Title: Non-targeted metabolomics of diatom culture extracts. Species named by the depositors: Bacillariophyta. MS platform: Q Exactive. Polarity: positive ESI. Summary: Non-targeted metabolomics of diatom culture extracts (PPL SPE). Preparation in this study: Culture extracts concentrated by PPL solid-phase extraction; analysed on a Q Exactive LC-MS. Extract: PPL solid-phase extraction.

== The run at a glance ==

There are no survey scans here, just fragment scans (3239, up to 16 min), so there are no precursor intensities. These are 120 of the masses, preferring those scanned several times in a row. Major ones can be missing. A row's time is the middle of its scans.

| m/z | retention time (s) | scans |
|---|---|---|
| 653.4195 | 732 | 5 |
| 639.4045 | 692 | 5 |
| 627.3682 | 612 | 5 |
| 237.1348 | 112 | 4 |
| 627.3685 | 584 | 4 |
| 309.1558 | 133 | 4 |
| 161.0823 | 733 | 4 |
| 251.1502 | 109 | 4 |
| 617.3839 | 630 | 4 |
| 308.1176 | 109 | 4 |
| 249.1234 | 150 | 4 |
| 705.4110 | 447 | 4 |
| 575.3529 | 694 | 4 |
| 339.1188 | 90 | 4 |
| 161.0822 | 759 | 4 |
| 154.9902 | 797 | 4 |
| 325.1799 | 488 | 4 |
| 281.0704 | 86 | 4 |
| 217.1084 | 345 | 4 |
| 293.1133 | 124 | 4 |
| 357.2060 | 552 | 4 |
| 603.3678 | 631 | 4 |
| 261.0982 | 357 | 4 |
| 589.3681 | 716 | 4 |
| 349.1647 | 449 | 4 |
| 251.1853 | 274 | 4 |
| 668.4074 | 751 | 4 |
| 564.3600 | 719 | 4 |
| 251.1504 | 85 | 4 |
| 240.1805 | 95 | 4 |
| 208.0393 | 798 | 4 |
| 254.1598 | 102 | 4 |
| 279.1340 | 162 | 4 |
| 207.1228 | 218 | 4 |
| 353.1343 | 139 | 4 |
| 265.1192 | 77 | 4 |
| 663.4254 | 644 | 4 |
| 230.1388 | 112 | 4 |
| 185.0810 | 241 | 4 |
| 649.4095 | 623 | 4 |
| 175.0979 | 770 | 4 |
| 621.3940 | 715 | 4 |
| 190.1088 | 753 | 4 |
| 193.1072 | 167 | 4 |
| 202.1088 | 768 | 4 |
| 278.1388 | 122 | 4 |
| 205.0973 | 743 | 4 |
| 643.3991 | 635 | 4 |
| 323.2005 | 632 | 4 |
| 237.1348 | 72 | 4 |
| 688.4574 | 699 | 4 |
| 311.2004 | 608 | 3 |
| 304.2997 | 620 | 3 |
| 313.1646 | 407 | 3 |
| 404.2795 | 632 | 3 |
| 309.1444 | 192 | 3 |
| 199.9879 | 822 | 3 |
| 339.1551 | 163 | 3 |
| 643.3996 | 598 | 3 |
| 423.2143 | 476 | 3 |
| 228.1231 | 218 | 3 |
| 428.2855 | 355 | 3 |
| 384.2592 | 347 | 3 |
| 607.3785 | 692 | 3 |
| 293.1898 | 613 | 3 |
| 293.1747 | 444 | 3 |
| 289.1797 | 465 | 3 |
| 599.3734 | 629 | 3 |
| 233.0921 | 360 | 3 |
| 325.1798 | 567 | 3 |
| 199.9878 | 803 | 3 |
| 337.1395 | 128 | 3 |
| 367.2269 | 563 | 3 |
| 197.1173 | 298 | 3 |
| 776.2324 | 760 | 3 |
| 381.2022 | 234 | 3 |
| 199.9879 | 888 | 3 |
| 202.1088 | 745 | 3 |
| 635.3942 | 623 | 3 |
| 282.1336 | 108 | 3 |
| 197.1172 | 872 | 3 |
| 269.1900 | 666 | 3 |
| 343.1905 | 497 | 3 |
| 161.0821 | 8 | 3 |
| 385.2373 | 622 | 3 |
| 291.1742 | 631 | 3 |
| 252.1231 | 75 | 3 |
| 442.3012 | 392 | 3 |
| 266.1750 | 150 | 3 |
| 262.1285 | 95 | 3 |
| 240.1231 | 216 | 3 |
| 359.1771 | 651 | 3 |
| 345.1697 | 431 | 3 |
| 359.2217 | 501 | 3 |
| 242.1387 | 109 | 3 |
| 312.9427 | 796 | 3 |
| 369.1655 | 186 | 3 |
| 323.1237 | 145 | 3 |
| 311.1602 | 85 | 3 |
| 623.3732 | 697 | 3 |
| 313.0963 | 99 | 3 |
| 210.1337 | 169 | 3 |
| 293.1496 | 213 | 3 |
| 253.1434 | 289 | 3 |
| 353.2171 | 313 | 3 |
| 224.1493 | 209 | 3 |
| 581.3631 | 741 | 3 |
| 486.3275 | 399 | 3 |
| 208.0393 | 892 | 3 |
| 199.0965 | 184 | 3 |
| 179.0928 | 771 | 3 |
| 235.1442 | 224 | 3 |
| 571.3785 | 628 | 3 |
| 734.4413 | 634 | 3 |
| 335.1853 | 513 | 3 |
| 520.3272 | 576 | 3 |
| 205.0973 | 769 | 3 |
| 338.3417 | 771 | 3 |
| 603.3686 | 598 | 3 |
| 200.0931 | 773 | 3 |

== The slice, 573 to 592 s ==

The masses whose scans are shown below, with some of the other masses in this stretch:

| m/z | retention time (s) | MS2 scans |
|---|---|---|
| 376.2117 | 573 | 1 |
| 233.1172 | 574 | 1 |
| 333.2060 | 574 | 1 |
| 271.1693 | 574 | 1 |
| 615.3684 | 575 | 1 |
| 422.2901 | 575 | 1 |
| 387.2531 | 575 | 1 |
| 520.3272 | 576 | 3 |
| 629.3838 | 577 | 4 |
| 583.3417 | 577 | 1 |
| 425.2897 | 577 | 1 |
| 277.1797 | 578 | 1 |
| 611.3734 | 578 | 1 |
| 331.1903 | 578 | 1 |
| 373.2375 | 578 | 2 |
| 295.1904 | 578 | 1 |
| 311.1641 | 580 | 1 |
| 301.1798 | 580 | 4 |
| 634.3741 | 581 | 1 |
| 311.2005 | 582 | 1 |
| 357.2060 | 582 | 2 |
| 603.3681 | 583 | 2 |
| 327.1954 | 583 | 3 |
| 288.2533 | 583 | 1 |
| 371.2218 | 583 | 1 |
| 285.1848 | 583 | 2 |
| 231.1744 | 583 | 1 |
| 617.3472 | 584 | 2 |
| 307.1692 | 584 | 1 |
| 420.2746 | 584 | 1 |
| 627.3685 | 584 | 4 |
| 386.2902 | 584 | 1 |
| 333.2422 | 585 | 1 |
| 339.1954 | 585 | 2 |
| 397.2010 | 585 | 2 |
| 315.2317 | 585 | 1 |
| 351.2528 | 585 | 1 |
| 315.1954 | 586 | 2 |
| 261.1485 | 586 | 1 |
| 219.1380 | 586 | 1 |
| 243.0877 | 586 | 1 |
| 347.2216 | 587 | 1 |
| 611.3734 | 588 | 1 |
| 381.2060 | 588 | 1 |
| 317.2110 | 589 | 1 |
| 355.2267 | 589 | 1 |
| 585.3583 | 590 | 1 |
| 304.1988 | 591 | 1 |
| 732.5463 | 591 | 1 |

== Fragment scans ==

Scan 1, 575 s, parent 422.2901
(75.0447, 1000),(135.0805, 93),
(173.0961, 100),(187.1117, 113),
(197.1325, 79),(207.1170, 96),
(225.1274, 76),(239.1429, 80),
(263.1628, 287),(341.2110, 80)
C24H40NO5+; most likely C24H36O5 as [M+NH4]+. No structure assigned.
Fragment ions: 75.0447 = C3H7O2+; 173.0961 = C12H13O+; 187.1117 = C13H15O+; 197.1325 = C15H17+; 207.1170 = C16H15+; 225.1274 = C16H17O+; 341.2110 = C22H29O3+

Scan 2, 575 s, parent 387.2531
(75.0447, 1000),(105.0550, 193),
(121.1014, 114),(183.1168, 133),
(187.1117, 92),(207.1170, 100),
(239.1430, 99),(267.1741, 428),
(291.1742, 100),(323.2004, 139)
The ion is C24H35O4+.
Fragment ions: 75.0447 = C3H7O2+; 105.0550 = C4H9O3+; 183.1168 = C14H15+; 187.1117 = C13H15O+; 207.1170 = C16H15+; 239.1430 = C17H19O+; 267.1741 = C19H23O+; 291.1742 = C21H23O+; 323.2004 = C22H27O2+

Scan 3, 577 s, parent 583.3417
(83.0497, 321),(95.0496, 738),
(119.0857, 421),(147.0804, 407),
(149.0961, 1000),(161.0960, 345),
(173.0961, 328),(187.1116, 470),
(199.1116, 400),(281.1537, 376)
Ranked ion formulas (unconfirmed): C38H47O5+, score 0.66. Assuming C38H47O5+: assigned product ions: 281.1537 C19H21O2+, 199.1116 C14H15O+, 187.1116 C13H15O+, 173.0961 C12H13O+, 161.0960 C11H13O+, 147.0804 C10H11O+, 119.0857 C9H11+, 95.0496 C6H7O+, 83.0497 C5H7O+. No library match.

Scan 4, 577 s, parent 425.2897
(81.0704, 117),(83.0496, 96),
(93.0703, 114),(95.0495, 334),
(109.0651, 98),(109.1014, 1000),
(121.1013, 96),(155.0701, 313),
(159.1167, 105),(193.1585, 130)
The ion is C24H41O6+.
Fragment ions: 81.0704 = C6H9+; 83.0496 = C5H7O+; 93.0703 = C7H9+; 95.0495 = C6H7O+; 109.0651 = C7H9O+; 109.1014 = C8H13+; 155.0701 = C8H11O3+; 159.1167 = C12H15+; 193.1585 = C13H21O+

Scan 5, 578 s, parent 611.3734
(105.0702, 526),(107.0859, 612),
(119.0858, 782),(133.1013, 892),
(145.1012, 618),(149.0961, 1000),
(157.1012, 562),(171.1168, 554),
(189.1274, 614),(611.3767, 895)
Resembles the [M+H]+ spectrum of Astaxanthin (CC(C=CC=C(C)C=CC1C(C)C(=O)C(=O)CC1(C)C)=CC=CC=C(C)C=CC=C(C)C=CC1C(C)C(=O)C(=O)CC1(C)C, m/z 597.3938); the precursor differs by +O -H2. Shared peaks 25, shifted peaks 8. So [M+H]+ of C40H50O5. Treat the relationship as a lead only.
Fragment ions: 105.0702 = C8H9+; 107.0859 = C8H11+; 119.0858 = C9H11+; 157.1012 = C12H13+; 171.1168 = C13H15+; 189.1274 = C13H17O+; 611.3767 = C40H51O5+ precursor

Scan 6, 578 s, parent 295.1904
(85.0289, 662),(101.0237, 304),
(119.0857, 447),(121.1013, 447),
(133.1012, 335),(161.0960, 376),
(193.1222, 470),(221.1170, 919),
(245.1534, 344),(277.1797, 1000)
The ion is C17H27O4+. This ion alone may not settle the call.
Fragment ions: 85.0289 = C4H5O2+; 101.0237 = C4H5O3+; 119.0857 = C9H11+; 161.0960 = C11H13O+; 193.1222 = C12H17O2+; 221.1170 = C13H17O3+; 245.1534 = C16H21O2+; 277.1797 = C17H25O3+

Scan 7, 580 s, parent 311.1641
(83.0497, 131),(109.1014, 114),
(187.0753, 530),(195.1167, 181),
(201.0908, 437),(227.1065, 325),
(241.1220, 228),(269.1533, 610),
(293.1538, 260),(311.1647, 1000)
The ion is C20H23O3+.
Fragment ions: 83.0497 = C5H7O+; 109.1014 = C8H13+; 187.0753 = C12H11O2+; 195.1167 = C15H15+; 201.0908 = C13H13O2+; 227.1065 = C15H15O2+; 241.1220 = C16H17O2+; 269.1533 = C18H21O2+; 293.1538 = C20H21O2+; 311.1647 = C20H23O3+ precursor

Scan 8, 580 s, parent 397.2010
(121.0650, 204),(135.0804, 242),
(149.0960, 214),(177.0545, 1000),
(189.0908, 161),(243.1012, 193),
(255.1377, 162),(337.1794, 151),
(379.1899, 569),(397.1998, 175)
The ion is C24H29O5+.
Fragment ions: 121.0650 = C8H9O+; 177.0545 = C10H9O3+; 189.0908 = C12H13O2+; 243.1012 = C15H15O3+; 255.1377 = C17H19O2+; 337.1794 = C22H25O3+; 379.1899 = C24H27O4+; 397.1998 = C24H29O5+ precursor

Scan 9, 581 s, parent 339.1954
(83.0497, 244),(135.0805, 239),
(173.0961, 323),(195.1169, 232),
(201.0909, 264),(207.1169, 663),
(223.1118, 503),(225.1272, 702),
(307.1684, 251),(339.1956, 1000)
The ion is C22H27O3+.
Fragment ions: 83.0497 = C5H7O+; 173.0961 = C12H13O+; 195.1169 = C15H15+; 201.0909 = C13H13O2+; 207.1169 = C16H15+; 223.1118 = C16H15O+; 225.1272 = C16H17O+; 307.1684 = C21H23O2+; 339.1956 = C22H27O3+ precursor

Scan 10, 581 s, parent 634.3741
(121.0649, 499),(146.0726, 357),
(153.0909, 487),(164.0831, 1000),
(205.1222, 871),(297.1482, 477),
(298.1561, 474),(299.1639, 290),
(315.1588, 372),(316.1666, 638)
Ranked ion formulas (unconfirmed): C38H52NO7+, score 0.68. The first would be C38H51NO7 as [M+H]+. Assuming C38H52NO7+: assigned ions: 315.1588 C19H23O4+, 299.1639 C19H23O3+, 297.1482 C19H21O3+, 205.1222 C13H17O2+, 153.0909 C9H13O2+, 121.0649 C8H9O+. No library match.

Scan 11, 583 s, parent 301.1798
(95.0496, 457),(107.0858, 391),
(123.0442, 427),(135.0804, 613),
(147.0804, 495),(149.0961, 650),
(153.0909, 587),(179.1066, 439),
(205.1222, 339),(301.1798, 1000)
The ion is C19H25O3+.
Fragment ions: 95.0496 = C6H7O+; 107.0858 = C8H11+; 123.0442 = C7H7O2+; 147.0804 = C10H11O+; 153.0909 = C9H13O2+; 179.1066 = C11H15O2+; 205.1222 = C13H17O2+; 301.1798 = C19H25O3+ precursor

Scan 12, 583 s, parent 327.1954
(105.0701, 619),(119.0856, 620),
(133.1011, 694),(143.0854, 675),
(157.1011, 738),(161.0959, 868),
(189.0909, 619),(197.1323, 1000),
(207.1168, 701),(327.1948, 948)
The ion is C21H27O3+.
Fragment ions: 105.0701 = C8H9+; 119.0856 = C9H11+; 143.0854 = C11H11+; 157.1011 = C12H13+; 161.0959 = C11H13O+; 189.0909 = C12H13O2+; 197.1323 = C15H17+; 207.1168 = C16H15+; 327.1948 = C21H27O3+ precursor

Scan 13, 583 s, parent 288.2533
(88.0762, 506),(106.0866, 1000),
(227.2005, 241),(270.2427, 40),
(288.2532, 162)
[M+H]+ of C16H33NO3: Lauryl diethanolamide, CCCCCCCCCCCC(=O)N(CCO)CCO, or an isomer much like it. Class: Fatty Acyls.
Fragment ions: 88.0762 = C4H10NO+; 106.0866 = C4H12NO2+; 227.2005 = C14H27O2+; 270.2427 = C16H32NO2+; 288.2532 = C16H34NO3+ precursor
Ranked candidates for C16H33NO3 [M+H]+: Lauryl diethanolamide, CCCCCCCCCCCC(=O)N(CCO)CCO: 0.16; other: 0.84

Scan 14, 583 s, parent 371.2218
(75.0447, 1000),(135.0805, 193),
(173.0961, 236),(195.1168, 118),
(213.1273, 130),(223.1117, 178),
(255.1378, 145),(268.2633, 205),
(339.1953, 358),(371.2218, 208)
The ion is C23H31O4+.
Fragment ions: 75.0447 = C3H7O2+; 173.0961 = C12H13O+; 195.1168 = C15H15+; 213.1273 = C15H17O+; 223.1117 = C16H15O+; 255.1378 = C17H19O2+; 339.1953 = C22H27O3+; 371.2218 = C23H31O4+ precursor

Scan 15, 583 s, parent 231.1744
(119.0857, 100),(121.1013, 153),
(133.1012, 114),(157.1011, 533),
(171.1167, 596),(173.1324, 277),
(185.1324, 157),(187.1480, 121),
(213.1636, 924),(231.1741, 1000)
The ion is C16H23O+.
Fragment ions: 119.0857 = C9H11+; 157.1011 = C12H13+; 171.1167 = C13H15+; 173.1324 = C13H17+; 185.1324 = C14H17+; 187.1480 = C14H19+; 213.1636 = C16H21+; 231.1741 = C16H23O+ precursor

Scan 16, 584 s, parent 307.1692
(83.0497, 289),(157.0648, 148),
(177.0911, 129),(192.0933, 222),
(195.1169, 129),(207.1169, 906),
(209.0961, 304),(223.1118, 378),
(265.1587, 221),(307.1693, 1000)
The ion is C21H23O2+.
Fragment ions: 83.0497 = C5H7O+; 157.0648 = C11H9O+; 177.0911 = C11H13O2+; 192.0933 = C15H12+•; 195.1169 = C15H15+; 207.1169 = C16H15+; 209.0961 = C15H13O+; 223.1118 = C16H15O+; 265.1587 = C19H21O+; 307.1693 = C21H23O2+ precursor

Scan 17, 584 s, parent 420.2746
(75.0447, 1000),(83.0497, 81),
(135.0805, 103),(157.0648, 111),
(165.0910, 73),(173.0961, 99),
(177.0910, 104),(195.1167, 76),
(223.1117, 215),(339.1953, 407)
C24H38NO5+; most likely C24H34O5 as [M+NH4]+. No structure assigned.
Fragment ions: 75.0447 = C3H7O2+; 83.0497 = C5H7O+; 157.0648 = C11H9O+; 165.0910 = C10H13O2+; 173.0961 = C12H13O+; 177.0910 = C11H13O2+; 195.1167 = C15H15+; 223.1117 = C16H15O+; 339.1953 = C22H27O3+

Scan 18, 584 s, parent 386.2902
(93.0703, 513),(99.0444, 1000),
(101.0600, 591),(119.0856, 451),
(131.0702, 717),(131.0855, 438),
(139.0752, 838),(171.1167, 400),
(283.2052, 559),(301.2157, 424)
C21H40NO5+; most likely C21H36O5 as [M+NH4]+. No structure assigned.
Fragment ions: 93.0703 = C7H9+; 99.0444 = C5H7O2+; 101.0600 = C5H9O2+; 119.0856 = C9H11+; 131.0702 = C6H11O3+; 131.0855 = C10H11+; 139.0752 = C8H11O2+; 171.1167 = C13H15+; 283.2052 = C20H27O+; 301.2157 = C20H29O2+

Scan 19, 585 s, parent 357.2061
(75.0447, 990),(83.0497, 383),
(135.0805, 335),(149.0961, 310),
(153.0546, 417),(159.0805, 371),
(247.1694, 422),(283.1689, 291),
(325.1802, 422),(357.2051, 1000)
The ion is C22H29O4+.
Fragment ions: 75.0447 = C3H7O2+; 83.0497 = C5H7O+; 153.0546 = C8H9O3+; 159.0805 = C11H11O+; 247.1694 = C16H23O2+; 283.1689 = C19H23O2+; 325.1802 = C21H25O3+; 357.2051 = C22H29O4+ precursor

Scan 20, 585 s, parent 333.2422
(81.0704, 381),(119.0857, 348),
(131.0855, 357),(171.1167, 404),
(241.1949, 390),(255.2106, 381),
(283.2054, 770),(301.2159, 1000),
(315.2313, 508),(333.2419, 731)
Elutes with scan 18, and the two masses fit one molecule, C21H36O5, as [M+NH4]+ there and [M+H-2H2O]+ here. That would make the ion C21H33O3+.
Fragment ions: 81.0704 = C6H9+; 119.0857 = C9H11+; 131.0855 = C10H11+; 171.1167 = C13H15+; 241.1949 = C18H25+; 255.2106 = C19H27+; 283.2054 = C20H27O+; 301.2159 = C20H29O2+; 315.2313 = C21H31O2+; 333.2419 = C21H33O3+ precursor

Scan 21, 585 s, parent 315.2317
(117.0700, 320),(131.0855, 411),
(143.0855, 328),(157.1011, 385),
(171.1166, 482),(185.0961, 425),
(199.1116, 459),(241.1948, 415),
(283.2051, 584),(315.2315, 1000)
The ion is C21H31O2+.
Fragment ions: 117.0700 = C9H9+; 131.0855 = C10H11+; 143.0855 = C11H11+; 157.1011 = C12H13+; 171.1166 = C13H15+; 185.0961 = C13H13O+; 199.1116 = C14H15O+; 241.1948 = C18H25+; 283.2051 = C20H27O+; 315.2315 = C21H31O2+ precursor

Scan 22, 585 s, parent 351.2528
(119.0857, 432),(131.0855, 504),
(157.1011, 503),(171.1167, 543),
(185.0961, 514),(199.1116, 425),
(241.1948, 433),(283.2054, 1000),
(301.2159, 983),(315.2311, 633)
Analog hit: Pgf2alpha isopropyl ester | CCCCCC(O)C=CC1C(O)CC(O)C1CC=CCCCC(=O)OC(C)C | [M+H-H2O]+ | delta -28.0313 | -C2H4. 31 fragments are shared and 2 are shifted. Ion formula C21H35O4+. The link is tentative.
Fragment ions: 119.0857 = C9H11+; 131.0855 = C10H11+; 157.1011 = C12H13+; 171.1167 = C13H15+; 185.0961 = C13H13O+; 241.1948 = C18H25+; 283.2054 = C20H27O+; 301.2159 = C20H29O2+; 315.2311 = C21H31O2+

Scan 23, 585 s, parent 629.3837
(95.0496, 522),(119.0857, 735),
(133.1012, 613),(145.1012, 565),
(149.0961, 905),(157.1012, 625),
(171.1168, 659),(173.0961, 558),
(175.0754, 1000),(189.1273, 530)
C40H53O6+; most likely C40H52O6 as [M+H]+. No structure assigned. Class: Prenol lipids.
Fragment ions: 95.0496 = C6H7O+; 119.0857 = C9H11+; 157.1012 = C12H13+; 171.1168 = C13H15+; 173.0961 = C12H13O+; 175.0754 = C11H11O2+; 189.1273 = C13H17O+

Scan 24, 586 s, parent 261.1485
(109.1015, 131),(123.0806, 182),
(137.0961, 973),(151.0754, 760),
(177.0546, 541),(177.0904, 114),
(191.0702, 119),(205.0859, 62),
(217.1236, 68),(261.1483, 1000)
The ion is C16H21O3+.
Fragment ions: 109.1015 = C8H13+; 137.0961 = C9H13O+; 151.0754 = C9H11O2+; 177.0546 = C10H9O3+; 177.0904 = C11H13O2+; 191.0702 = C11H11O3+; 205.0859 = C12H13O3+; 261.1483 = C16H21O3+ precursor

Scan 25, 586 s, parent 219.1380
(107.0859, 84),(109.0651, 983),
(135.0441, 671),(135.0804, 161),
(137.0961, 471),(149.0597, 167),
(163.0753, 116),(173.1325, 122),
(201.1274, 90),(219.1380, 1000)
The ion is C14H19O2+.
Fragment ions: 107.0859 = C8H11+; 109.0651 = C7H9O+; 135.0441 = C8H7O2+; 137.0961 = C9H13O+; 149.0597 = C9H9O2+; 163.0753 = C10H11O2+; 173.1325 = C13H17+; 201.1274 = C14H17O+; 219.1380 = C14H19O2+ precursor

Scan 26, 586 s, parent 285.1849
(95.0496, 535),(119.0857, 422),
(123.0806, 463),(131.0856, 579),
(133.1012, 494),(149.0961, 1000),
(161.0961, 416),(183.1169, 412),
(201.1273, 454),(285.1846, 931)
The ion is C19H25O2+.
Fragment ions: 95.0496 = C6H7O+; 119.0857 = C9H11+; 131.0856 = C10H11+; 161.0961 = C11H13O+; 183.1169 = C14H15+; 201.1273 = C14H17O+; 285.1846 = C19H25O2+ precursor

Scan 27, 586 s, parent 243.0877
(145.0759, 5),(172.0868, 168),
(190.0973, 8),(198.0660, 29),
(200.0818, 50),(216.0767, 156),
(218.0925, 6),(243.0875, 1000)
C12H10N4O2, seen as [M+H]+. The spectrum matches lumichrome, c1(O)nc(O)nc2nc3cc(C)c(C)cc3nc12 (MSI level 2). Stereochemistry is not determined.
Fragment ions: 172.0868 = C10H10N3+; 198.0660 = C11H8N3O+; 200.0818 = C11H10N3O+; 216.0767 = C11H10N3O2+; 243.0875 = C12H11N4O2+ precursor

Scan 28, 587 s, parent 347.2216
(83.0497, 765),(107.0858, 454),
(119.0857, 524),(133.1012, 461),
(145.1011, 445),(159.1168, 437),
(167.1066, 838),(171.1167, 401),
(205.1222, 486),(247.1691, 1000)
C21H31O4+; most likely C21H30O4 as [M+H]+. No structure assigned.
Fragment ions: 83.0497 = C5H7O+; 107.0858 = C8H11+; 119.0857 = C9H11+; 159.1168 = C12H15+; 167.1066 = C10H15O2+; 171.1167 = C13H15+; 205.1222 = C13H17O2+; 247.1691 = C16H23O2+

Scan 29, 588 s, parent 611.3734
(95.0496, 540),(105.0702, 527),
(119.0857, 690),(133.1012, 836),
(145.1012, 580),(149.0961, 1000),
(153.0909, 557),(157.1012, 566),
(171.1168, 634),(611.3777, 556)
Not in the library, but it fragments like Astaxanthin (CC(C=CC=C(C)C=CC1C(C)C(=O)C(=O)CC1(C)C)=CC=CC=C(C)C=CC=C(C)C=CC1C(C)C(=O)C(=O)CC1(C)C) offset by +13.9793 = +O -H2. 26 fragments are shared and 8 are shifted. Likely C40H50O5, observed as [M+H]+. The link is tentative.
Fragment ions: 95.0496 = C6H7O+; 105.0702 = C8H9+; 119.0857 = C9H11+; 157.1012 = C12H13+; 171.1168 = C13H15+; 611.3777 = C40H51O5+ precursor

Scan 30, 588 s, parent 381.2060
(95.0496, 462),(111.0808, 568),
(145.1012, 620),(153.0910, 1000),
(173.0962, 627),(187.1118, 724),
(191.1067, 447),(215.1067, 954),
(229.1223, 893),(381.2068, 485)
Best ion formula, uncertain: C24H29O4+.
Fragment ions: 95.0496 = C6H7O+; 111.0808 = C7H11O+; 153.0910 = C9H13O2+; 173.0962 = C12H13O+; 187.1118 = C13H15O+; 191.1067 = C12H15O2+; 215.1067 = C14H15O2+; 229.1223 = C15H17O2+; 381.2068 = C24H29O4+ precursor

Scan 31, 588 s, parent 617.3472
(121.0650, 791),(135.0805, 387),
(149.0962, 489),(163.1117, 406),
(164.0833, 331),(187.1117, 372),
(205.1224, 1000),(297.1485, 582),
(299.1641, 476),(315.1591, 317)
Ranked ion formulas (unconfirmed): C38H49O7+, score 0.69. The first would be C38H48O7 as [M+H]+. Assuming C38H49O7+: fragment formulas: 315.1591 C19H23O4+, 299.1641 C19H23O3+, 297.1485 C19H21O3+, 205.1224 C13H17O2+, 187.1117 C13H15O+, 163.1117 C11H15O+, 121.0650 C8H9O+. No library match.

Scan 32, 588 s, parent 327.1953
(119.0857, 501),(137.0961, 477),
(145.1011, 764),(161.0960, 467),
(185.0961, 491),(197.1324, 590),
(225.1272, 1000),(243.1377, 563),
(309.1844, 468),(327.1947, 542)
The ion is C21H27O3+.
Fragment ions: 119.0857 = C9H11+; 137.0961 = C9H13O+; 161.0960 = C11H13O+; 185.0961 = C13H13O+; 197.1324 = C15H17+; 225.1272 = C16H17O+; 243.1377 = C16H19O2+; 309.1844 = C21H25O2+; 327.1947 = C21H27O3+ precursor

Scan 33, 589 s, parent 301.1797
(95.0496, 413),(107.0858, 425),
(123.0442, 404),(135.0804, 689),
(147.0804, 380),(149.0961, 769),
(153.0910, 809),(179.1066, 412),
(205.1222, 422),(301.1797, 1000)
The ion is C19H25O3+.
Fragment ions: 95.0496 = C6H7O+; 107.0858 = C8H11+; 123.0442 = C7H7O2+; 147.0804 = C10H11O+; 153.0910 = C9H13O2+; 179.1066 = C11H15O2+; 205.1222 = C13H17O2+; 301.1797 = C19H25O3+ precursor

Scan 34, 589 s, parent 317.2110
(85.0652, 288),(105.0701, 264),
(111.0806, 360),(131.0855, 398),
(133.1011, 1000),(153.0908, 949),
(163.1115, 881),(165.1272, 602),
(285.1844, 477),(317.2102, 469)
The ion is C20H29O3+.
Fragment ions: 85.0652 = C5H9O+; 105.0701 = C8H9+; 111.0806 = C7H11O+; 131.0855 = C10H11+; 153.0908 = C9H13O2+; 163.1115 = C11H15O+; 165.1272 = C11H17O+; 285.1844 = C19H25O2+; 317.2102 = C20H29O3+ precursor

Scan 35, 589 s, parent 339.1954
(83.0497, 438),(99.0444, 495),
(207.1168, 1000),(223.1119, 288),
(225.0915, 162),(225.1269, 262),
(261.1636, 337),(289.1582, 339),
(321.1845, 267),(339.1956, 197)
The ion is C22H27O3+.
Fragment ions: 83.0497 = C5H7O+; 99.0444 = C5H7O2+; 207.1168 = C16H15+; 223.1119 = C16H15O+; 225.0915 = C15H13O2+; 225.1269 = C16H17O+; 261.1636 = C20H21+; 289.1582 = C21H21O+; 321.1845 = C22H25O2+; 339.1956 = C22H27O3+ precursor

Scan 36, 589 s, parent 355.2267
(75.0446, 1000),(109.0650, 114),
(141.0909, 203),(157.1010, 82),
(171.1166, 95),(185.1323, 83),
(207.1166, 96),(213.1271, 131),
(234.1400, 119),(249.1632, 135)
The ion is C23H31O3+.
Fragment ions: 75.0446 = C3H7O2+; 109.0650 = C7H9O+; 141.0909 = C8H13O2+; 157.1010 = C12H13+; 171.1166 = C13H15+; 185.1323 = C14H17+; 207.1166 = C16H15+; 213.1271 = C15H17O+; 234.1400 = C18H18+•; 249.1632 = C19H21+

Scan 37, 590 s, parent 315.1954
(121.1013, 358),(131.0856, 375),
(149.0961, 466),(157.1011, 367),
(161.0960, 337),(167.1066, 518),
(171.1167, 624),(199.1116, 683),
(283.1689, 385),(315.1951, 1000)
The ion is C20H27O3+.
Fragment ions: 131.0856 = C10H11+; 157.1011 = C12H13+; 161.0960 = C11H13O+; 167.1066 = C10H15O2+; 171.1167 = C13H15+; 199.1116 = C14H15O+; 283.1689 = C19H23O2+; 315.1951 = C20H27O3+ precursor

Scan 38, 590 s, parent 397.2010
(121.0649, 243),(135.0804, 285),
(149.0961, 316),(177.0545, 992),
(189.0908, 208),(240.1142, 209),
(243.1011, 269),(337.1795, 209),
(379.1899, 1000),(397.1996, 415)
The ion is C24H29O5+.
Fragment ions: 121.0649 = C8H9O+; 177.0545 = C10H9O3+; 189.0908 = C12H13O2+; 240.1142 = C16H16O2+•; 243.1011 = C15H15O3+; 337.1795 = C22H25O3+; 379.1899 = C24H27O4+; 397.1996 = C24H29O5+ precursor

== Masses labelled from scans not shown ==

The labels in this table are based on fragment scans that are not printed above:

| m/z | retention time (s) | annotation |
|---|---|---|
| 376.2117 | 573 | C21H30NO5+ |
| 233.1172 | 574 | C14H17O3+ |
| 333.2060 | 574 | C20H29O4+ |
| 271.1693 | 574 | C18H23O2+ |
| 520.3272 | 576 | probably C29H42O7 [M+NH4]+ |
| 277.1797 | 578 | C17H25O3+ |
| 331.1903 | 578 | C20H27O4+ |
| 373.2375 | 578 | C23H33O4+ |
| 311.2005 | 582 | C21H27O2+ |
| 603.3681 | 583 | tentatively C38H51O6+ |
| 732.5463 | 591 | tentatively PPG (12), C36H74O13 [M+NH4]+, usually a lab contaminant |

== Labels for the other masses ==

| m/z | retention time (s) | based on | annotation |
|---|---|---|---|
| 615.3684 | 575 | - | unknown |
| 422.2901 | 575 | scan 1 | probably C24H36O5 [M+NH4]+ |
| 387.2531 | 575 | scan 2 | C24H35O4+ |
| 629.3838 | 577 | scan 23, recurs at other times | probably C40H52O6 [M+H]+ (perhaps background, or a peak's tail) |
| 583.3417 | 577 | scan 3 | unknown |
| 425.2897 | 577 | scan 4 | C24H41O6+ |
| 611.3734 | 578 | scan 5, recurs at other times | probably C40H50O5 [M+H]+ (perhaps background, or a peak's tail) |
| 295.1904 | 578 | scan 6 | probably C17H27O4+ |
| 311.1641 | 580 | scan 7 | C20H23O3+ |
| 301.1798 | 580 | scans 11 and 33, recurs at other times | C19H25O3+ (perhaps background, or a peak's tail) |
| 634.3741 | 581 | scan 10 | unknown |
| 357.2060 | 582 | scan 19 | C22H29O4+ |
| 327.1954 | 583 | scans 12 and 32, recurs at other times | C21H27O3+ (perhaps background, or a peak's tail) |
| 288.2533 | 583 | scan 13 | Lauryl diethanolamide or an isomer, C16H33NO3 [M+H]+, usually a lab contaminant |
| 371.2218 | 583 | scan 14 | C23H31O4+ |
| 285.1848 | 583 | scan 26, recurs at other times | C19H25O2+ (perhaps background, or a peak's tail) |
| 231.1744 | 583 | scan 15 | C16H23O+ |
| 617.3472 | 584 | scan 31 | unknown |
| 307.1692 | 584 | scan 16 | C21H23O2+ |
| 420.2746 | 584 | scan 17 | probably C24H34O5 [M+NH4]+ |
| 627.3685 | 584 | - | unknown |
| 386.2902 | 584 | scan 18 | probably C21H36O5 [M+NH4]+ |
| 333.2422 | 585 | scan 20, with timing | probably [M+H-2H2O]+ of the molecule that gives 386.2902 (C21H36O5) |
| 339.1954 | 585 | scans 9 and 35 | C22H27O3+ |
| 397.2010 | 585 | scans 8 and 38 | C24H29O5+ |
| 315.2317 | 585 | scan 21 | C21H31O2+ |
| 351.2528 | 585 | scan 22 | C21H35O4+ |
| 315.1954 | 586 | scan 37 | C20H27O3+ |
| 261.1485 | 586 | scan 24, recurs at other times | C16H21O3+ (perhaps background, or a peak's tail) |
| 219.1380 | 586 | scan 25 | C14H19O2+ |
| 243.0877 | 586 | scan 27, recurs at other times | putatively lumichrome, C12H10N4O2 [M+H]+ (perhaps background, or a peak's tail) |
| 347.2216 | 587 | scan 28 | probably C21H30O4 [M+H]+ |
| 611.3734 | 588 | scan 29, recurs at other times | probably C40H50O5 [M+H]+ (perhaps background, or a peak's tail) |
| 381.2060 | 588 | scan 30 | tentatively C24H29O4+ |
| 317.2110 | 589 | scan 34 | C20H29O3+ |
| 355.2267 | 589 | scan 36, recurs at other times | C23H31O3+ (perhaps background, or a peak's tail) |
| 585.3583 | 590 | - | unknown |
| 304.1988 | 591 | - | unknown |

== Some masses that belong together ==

- At 584 s, 2 masses probably come from one molecule, C21H36O5: 386.2902 [M+NH4]+ and 333.2422 [M+H-2H2O]+.